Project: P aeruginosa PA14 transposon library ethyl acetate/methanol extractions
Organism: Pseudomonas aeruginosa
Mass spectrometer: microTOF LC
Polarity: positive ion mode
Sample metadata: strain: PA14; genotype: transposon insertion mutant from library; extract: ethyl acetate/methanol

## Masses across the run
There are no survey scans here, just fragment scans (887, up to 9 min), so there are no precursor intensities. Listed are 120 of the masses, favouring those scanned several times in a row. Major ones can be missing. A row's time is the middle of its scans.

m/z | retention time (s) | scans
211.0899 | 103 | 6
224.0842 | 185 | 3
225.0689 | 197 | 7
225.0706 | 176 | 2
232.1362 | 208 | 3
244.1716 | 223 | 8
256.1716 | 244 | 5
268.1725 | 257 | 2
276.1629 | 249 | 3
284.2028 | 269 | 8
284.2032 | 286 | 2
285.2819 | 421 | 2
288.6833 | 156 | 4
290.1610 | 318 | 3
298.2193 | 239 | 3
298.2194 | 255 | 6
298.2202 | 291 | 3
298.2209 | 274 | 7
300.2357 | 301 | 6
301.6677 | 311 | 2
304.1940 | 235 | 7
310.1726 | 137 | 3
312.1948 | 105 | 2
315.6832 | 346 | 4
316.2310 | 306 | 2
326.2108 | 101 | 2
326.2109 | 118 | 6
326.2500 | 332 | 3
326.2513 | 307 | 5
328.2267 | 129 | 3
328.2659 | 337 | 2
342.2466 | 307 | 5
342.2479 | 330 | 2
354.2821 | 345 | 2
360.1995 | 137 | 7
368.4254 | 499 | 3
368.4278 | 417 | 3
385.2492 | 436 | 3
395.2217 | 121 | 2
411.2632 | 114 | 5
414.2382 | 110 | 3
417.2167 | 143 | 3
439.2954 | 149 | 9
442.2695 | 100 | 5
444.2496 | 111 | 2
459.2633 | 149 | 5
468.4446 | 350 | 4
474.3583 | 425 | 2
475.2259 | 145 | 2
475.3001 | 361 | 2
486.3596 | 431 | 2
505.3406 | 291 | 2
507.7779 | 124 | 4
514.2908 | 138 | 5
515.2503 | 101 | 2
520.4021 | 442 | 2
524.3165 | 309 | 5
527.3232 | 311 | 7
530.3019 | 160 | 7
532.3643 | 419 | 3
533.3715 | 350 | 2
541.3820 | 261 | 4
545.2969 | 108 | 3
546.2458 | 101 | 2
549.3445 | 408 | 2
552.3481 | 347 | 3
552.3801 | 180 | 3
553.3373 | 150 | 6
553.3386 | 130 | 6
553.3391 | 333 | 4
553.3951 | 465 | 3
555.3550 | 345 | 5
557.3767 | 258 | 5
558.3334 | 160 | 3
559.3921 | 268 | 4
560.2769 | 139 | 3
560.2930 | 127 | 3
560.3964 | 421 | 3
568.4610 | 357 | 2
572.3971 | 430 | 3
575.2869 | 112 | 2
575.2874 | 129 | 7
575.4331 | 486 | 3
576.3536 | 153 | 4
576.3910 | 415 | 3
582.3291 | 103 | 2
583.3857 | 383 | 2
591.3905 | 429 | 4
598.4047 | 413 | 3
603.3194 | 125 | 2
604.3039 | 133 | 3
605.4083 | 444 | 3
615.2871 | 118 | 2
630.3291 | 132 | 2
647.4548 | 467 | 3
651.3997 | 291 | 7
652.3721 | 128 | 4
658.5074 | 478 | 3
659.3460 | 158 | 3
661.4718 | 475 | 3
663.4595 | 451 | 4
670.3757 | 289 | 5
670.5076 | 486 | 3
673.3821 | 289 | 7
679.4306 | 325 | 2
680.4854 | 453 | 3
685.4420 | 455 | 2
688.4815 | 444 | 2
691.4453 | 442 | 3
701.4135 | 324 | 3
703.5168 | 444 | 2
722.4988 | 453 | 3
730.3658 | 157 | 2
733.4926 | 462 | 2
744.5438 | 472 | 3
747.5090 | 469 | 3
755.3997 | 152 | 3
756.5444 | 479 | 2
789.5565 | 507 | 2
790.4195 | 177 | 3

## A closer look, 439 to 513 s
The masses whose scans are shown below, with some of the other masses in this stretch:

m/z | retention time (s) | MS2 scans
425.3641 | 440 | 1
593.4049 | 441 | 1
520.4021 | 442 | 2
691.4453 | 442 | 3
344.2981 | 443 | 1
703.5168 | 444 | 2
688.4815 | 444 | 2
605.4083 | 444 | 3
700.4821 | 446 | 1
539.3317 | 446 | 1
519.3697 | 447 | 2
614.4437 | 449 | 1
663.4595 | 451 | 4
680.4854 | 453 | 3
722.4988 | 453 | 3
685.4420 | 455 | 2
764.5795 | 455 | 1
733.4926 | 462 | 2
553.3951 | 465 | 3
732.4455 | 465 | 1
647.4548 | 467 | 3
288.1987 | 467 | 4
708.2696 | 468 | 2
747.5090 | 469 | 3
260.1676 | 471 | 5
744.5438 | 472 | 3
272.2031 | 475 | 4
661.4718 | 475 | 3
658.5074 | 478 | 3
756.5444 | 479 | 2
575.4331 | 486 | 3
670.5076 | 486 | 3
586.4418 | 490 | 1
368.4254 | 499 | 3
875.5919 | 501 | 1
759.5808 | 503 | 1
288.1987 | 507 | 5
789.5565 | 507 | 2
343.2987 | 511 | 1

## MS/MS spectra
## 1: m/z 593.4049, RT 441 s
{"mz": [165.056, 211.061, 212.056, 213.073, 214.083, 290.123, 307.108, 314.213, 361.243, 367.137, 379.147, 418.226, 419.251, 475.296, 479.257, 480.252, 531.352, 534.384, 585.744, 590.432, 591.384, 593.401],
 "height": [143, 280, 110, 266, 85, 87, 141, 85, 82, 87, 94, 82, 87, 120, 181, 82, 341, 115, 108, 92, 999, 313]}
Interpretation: Tentative composition C32H58NaO8+. This scan alone may not settle the call.

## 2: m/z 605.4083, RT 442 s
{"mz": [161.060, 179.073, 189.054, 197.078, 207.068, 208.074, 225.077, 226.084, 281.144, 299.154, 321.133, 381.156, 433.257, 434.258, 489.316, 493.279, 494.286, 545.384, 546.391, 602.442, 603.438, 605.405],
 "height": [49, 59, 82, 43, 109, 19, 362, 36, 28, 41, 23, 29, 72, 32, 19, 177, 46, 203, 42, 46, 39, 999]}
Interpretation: Tentative composition C33H58NaO8+. (p = 0.67).
Peak formulas, by exact mass:
- 605.405 C33H58NaO8+ precursor
- 493.279 C25H42NaO8+
- 489.316 C27H46NaO6+
- 433.257 C23H38NaO6+
- 381.156 C17H26NaO8+
- 225.077 C11H13O5+
- 197.078 C8H14NaO4+
- 161.060 C10H9O2+

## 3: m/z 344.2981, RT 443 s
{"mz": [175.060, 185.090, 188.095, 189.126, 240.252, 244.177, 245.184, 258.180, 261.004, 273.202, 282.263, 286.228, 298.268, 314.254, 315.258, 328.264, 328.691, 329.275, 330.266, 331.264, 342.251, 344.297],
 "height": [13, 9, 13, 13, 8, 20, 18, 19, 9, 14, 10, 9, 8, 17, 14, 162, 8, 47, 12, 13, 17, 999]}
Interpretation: Tentative composition C23H38NO+. This scan alone may not settle the call. (p = 0.73).
Peak formulas, by exact mass:
- 344.297 C23H38NO+ precursor
- 328.264 C22H34NO+
- 189.126 C13H17O+

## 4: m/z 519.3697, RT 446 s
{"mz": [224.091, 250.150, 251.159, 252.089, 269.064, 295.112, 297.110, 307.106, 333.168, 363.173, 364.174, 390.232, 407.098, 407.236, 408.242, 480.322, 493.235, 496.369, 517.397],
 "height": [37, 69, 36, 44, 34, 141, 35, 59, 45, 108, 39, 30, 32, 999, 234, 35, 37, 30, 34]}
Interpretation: Ion C29H52NaO6+, likely [M+Na]+ of C29H52O6; structure open. This scan alone may not settle the call. (p = 0.71).
Peak formulas, by exact mass:
- 407.236 C21H36NaO6+
- 333.168 C17H26NaO5+
- 295.112 C13H20NaO6+

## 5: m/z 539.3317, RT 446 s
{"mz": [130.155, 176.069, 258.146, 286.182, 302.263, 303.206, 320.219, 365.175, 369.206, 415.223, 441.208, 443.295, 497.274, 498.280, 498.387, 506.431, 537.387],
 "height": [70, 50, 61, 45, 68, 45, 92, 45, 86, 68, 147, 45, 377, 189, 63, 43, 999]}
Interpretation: Tentative composition C31H49NaO4P+. This ion alone may not settle the call. Some main peaks are unassigned, so the spectrum may be mixed.

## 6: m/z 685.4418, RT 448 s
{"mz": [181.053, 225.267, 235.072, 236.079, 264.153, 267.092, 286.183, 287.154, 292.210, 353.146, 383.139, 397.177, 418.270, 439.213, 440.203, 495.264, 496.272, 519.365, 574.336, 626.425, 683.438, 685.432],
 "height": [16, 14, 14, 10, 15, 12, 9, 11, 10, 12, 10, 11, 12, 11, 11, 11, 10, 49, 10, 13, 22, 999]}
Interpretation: Tentative composition C42H63NaO4P+. This ion alone may not settle the call. (p = 0.56)

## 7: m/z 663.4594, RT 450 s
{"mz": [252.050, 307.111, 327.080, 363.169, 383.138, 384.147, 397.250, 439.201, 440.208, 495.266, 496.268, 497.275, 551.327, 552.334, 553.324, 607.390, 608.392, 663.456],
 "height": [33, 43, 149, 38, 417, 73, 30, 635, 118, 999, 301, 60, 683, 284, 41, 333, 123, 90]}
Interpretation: Tentative composition C42H64O4P+. This scan alone may not settle the call. (p = 0.76).
Peak formulas, by exact mass:
- 663.456 C42H64O4P+ precursor
- 607.390 C38H56O4P+
- 551.327 C34H48O4P+
- 495.266 C30H40O4P+
- 439.201 C26H32O4P+
- 383.138 C22H24O4P+
Candidates for C42H63O4P [M+H]+, with the chance of each:
- Tris(2,4-di-tert-butylphenyl)phosphate, CC(C)(C)c1ccc(OP(=O)(Oc2ccc(C(C)(C)C)cc2C(C)(C)C)Oc2ccc(C(C)(C)C)cc2C(C)(C)C)c(C(C)(C)C)c1: 0.26
- tris(2,5-ditert-butylphenyl) phosphate, CC(C)(C)c1ccc(C(C)(C)C)c(OP(=O)(Oc2cc(C(C)(C)C)ccc2C(C)(C)C)Oc2cc(C(C)(C)C)ccc2C(C)(C)C)c1: 0.04
- tris(2,3-ditert-butylphenyl) phosphate, CC(C)(C)c1cccc(OP(=O)(Oc2cccc(C(C)(C)C)c2C(C)(C)C)Oc2cccc(C(C)(C)C)c2C(C)(C)C)c1C(C)(C)C: 0.03
- other: 0.67

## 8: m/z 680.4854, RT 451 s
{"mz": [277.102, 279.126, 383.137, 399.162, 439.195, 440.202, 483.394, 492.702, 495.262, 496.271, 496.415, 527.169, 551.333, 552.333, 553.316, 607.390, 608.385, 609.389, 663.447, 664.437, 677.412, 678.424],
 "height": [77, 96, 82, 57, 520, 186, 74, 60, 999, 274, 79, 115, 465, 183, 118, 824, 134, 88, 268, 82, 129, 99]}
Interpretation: Likely Tris(2,4-di-tert-butylphenyl)phosphate, CC(C)(C)c1ccc(OP(=O)(Oc2ccc(C(C)(C)C)cc2C(C)(C)C)Oc2ccc(C(C)(C)C)cc2C(C)(C)C)c(C(C)(C)C)c1 (C42H63O4P, [M+NH4]+). (p = 0.82). Likely class: Organic phosphoric acids and derivatives.
Peak formulas, by exact mass:
- 663.447 C42H64O4P+
- 608.385 C37H55NO4P+
- 607.390 C38H56O4P+
- 551.333 C34H48O4P+
- 495.262 C30H40O4P+
- 440.202 C25H31NO4P+
- 383.137 C22H24O4P+
- 277.102 C22H13+
Candidates for C42H63O4P [M+NH4]+, with the chance of each:
- Tris(2,4-di-tert-butylphenyl)phosphate, CC(C)(C)c1ccc(OP(=O)(Oc2ccc(C(C)(C)C)cc2C(C)(C)C)Oc2ccc(C(C)(C)C)cc2C(C)(C)C)c(C(C)(C)C)c1: 0.82
- other: 0.18

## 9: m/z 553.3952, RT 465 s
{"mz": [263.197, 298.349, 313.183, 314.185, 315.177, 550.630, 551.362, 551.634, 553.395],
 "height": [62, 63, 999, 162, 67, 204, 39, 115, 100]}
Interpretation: Tentative composition C30H58NaO5S+. (p = 0.71).
Peak formulas, by exact mass:
- 553.395 C30H58NaO5S+ precursor
- 263.197 C15H28NaO2+
Candidates for C30H58O5S [M+Na]+, with the chance of each:
- Didodecyl 3,3'-sulphinylbispropionate, CCCCCCCCCCCCOC(=O)CC[S+]([O-])CCC(=O)OCCCCCCCCCCCC: 0.37
- other: 0.63

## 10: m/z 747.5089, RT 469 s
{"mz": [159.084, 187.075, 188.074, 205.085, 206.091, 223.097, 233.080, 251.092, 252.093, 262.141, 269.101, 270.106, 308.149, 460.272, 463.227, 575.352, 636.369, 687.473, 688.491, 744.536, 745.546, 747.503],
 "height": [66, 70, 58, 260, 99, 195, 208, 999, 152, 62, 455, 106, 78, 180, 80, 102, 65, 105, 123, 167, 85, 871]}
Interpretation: Tentative composition C43H71O10+. This scan alone may not settle the call. (p = 0.67).
Peak formulas, by exact mass:
- 747.503 C43H71O10+ precursor
- 575.352 C33H51O8+
- 269.101 C13H17O6+
- 251.092 C13H15O5+
- 233.080 C13H13O4+
- 223.097 C12H15O4+
- 205.085 C12H13O3+
- 187.075 C12H11O2+

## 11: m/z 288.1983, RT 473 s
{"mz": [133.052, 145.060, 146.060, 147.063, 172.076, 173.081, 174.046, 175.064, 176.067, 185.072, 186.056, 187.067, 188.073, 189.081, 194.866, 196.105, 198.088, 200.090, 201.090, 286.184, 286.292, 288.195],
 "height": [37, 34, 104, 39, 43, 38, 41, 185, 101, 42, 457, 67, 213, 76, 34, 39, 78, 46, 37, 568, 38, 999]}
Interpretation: Reads as calcium adduct ion (CaC17H30N+). (p = 0.56)

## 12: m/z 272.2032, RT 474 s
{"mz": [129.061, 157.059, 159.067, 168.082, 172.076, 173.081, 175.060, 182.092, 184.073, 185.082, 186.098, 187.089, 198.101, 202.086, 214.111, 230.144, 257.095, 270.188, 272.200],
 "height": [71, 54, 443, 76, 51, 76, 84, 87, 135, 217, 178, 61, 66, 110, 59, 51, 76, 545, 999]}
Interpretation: Tentative composition C18H26NO+. This scan alone may not settle the call.

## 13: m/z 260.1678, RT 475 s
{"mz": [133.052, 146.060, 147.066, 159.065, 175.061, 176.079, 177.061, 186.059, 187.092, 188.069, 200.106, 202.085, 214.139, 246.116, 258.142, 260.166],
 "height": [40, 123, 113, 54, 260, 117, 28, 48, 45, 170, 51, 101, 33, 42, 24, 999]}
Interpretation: Tentatively 2-heptyl-3-hydroxy-4(1H)-Quinolone, CCCCCCCc1nc2ccccc2c(O)c1O (C16H21NO2, [M+H]+). (p = 0.52).
Peak formulas, by exact mass:
- 260.166 C16H22NO2+ precursor
- 202.085 C12H12NO2+
- 200.106 C13H14NO+
- 188.069 C11H10NO2+
- 146.060 C9H8NO+
Candidates for C16H21NO2 [M+H]+, with the chance of each:
- 2-heptyl-3-hydroxy-4(1H)-Quinolone, CCCCCCCc1nc2ccccc2c(O)c1O: 0.52
- other: 0.48

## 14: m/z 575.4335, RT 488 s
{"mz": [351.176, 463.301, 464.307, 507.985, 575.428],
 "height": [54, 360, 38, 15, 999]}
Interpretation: Ion C33H60NaO6+, likely [M+Na]+ of C33H60O6; structure open. (p = 0.75).
Peak formulas, by exact mass:
- 575.428 C33H60NaO6+ precursor
- 463.301 C25H44NaO6+
- 351.176 C17H28NaO6+
Candidates for C33H60O6 [M+Na]+, with the chance of each:
- tris(2-ethylhexyl) cyclohexane-1,2,4-tricarboxylate, CCCCC(CC)COC(=O)C1CCC(C(=O)OCC(CC)CCCC)C(C(=O)OCC(CC)CCCC)C1: 0.30
- tris(2-ethylhexyl) cyclohexane-1,3,5-tricarboxylate, CCCCC(CC)COC(=O)C1CC(C(=O)OCC(CC)CCCC)CC(C(=O)OCC(CC)CCCC)C1: 0.10
- tris(2-ethylhexyl) cyclohexane-1,2,3-tricarboxylate, CCCCC(CC)COC(=O)C1CCCC(C(=O)OCC(CC)CCCC)C1C(=O)OCC(CC)CCCC: 0.04
- tris(6-methylheptyl) cyclohexane-1,2,4-tricarboxylate, CC(C)CCCCCOC(=O)C1CCC(C(=O)OCCCCCC(C)C)C(C(=O)OCCCCCC(C)C)C1: 0.03
- other: 0.53

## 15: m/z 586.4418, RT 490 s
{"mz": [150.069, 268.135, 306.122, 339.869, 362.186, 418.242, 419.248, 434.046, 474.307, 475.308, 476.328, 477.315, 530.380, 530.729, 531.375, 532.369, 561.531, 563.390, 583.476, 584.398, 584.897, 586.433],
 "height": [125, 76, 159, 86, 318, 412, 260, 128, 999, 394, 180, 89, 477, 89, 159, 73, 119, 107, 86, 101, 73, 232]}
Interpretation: Tentative composition C36H61NO3P+. This scan alone may not settle the call. Some main peaks are unassigned, so the spectrum may be mixed.

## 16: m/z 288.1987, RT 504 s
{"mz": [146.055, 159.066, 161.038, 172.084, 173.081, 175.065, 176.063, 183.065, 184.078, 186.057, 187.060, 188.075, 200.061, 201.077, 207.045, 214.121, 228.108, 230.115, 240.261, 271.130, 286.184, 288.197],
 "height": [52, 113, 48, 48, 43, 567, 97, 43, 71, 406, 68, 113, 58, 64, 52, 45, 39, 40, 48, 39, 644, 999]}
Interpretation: Reads as calcium adduct ion (CaC17H30N+). (p = 0.56)

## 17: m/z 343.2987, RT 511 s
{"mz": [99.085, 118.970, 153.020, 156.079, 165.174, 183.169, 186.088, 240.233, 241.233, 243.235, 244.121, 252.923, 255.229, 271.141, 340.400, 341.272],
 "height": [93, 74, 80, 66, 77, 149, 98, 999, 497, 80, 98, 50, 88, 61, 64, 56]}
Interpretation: Tentative composition C19H39N2O3+. This scan alone may not settle the call. (p = 0.70).
Peak formulas, by exact mass:
- 255.229 C16H31O2+
- 240.233 C15H30NO+

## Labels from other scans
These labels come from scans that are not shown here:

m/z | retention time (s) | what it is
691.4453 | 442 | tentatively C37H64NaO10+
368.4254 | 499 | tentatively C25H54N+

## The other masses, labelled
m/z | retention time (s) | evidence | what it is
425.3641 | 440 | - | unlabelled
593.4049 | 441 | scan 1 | tentatively C32H58NaO8+
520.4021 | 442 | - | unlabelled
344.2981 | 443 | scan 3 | tentatively C23H38NO+
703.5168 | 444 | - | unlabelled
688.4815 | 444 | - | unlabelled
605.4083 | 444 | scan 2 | tentatively C33H58NaO8+
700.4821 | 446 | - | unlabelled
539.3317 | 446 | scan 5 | tentatively C31H49NaO4P+ (the spectrum may be mixed)
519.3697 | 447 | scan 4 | probably C29H52O6 [M+Na]+
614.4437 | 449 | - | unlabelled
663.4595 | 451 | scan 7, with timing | probably [M+H]+ of the molecule that gives 680.4854 (likely Tris(2,4-di-tert-butylphenyl)phosphate), usually a lab contaminant
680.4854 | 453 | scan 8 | likely Tris(2,4-di-tert-butylphenyl)phosphate, C42H63O4P [M+NH4]+, usually a lab contaminant
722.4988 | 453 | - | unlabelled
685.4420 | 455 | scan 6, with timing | probably [M+Na]+ of the molecule that gives 680.4854 (likely Tris(2,4-di-tert-butylphenyl)phosphate), usually a lab contaminant
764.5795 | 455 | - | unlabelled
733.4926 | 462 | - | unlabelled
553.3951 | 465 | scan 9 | tentatively C30H58NaO5S+
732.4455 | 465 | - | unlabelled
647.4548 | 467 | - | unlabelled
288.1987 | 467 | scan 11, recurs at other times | probably a calcium adduct ion (perhaps background, or a peak's tail)
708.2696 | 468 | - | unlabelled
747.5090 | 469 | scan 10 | tentatively C43H71O10+
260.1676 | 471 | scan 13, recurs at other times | tentatively 2-heptyl-3-hydroxy-4(1H)-Quinolone, C16H21NO2 [M+H]+ (perhaps background, or a peak's tail)
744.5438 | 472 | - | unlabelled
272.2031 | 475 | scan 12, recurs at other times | tentatively C18H26NO+ (perhaps background, or a peak's tail)
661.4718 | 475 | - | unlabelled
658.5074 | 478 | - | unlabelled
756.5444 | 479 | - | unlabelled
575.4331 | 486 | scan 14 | probably C33H60O6 [M+Na]+
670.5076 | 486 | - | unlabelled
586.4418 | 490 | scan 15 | tentatively C36H61NO3P+ (the spectrum may be mixed)
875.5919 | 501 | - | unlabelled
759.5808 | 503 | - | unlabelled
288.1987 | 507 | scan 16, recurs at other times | probably a calcium adduct ion (perhaps background, or a peak's tail)
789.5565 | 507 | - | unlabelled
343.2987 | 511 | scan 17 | tentatively C19H39N2O3+

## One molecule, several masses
- At 453 s, 3 masses probably come from one molecule, likely Tris(2,4-di-tert-butylphenyl)phosphate (C42H63O4P), usually a lab contaminant: 680.4854 [M+NH4]+, 663.4595 [M+H]+ and 685.4420 [M+Na]+.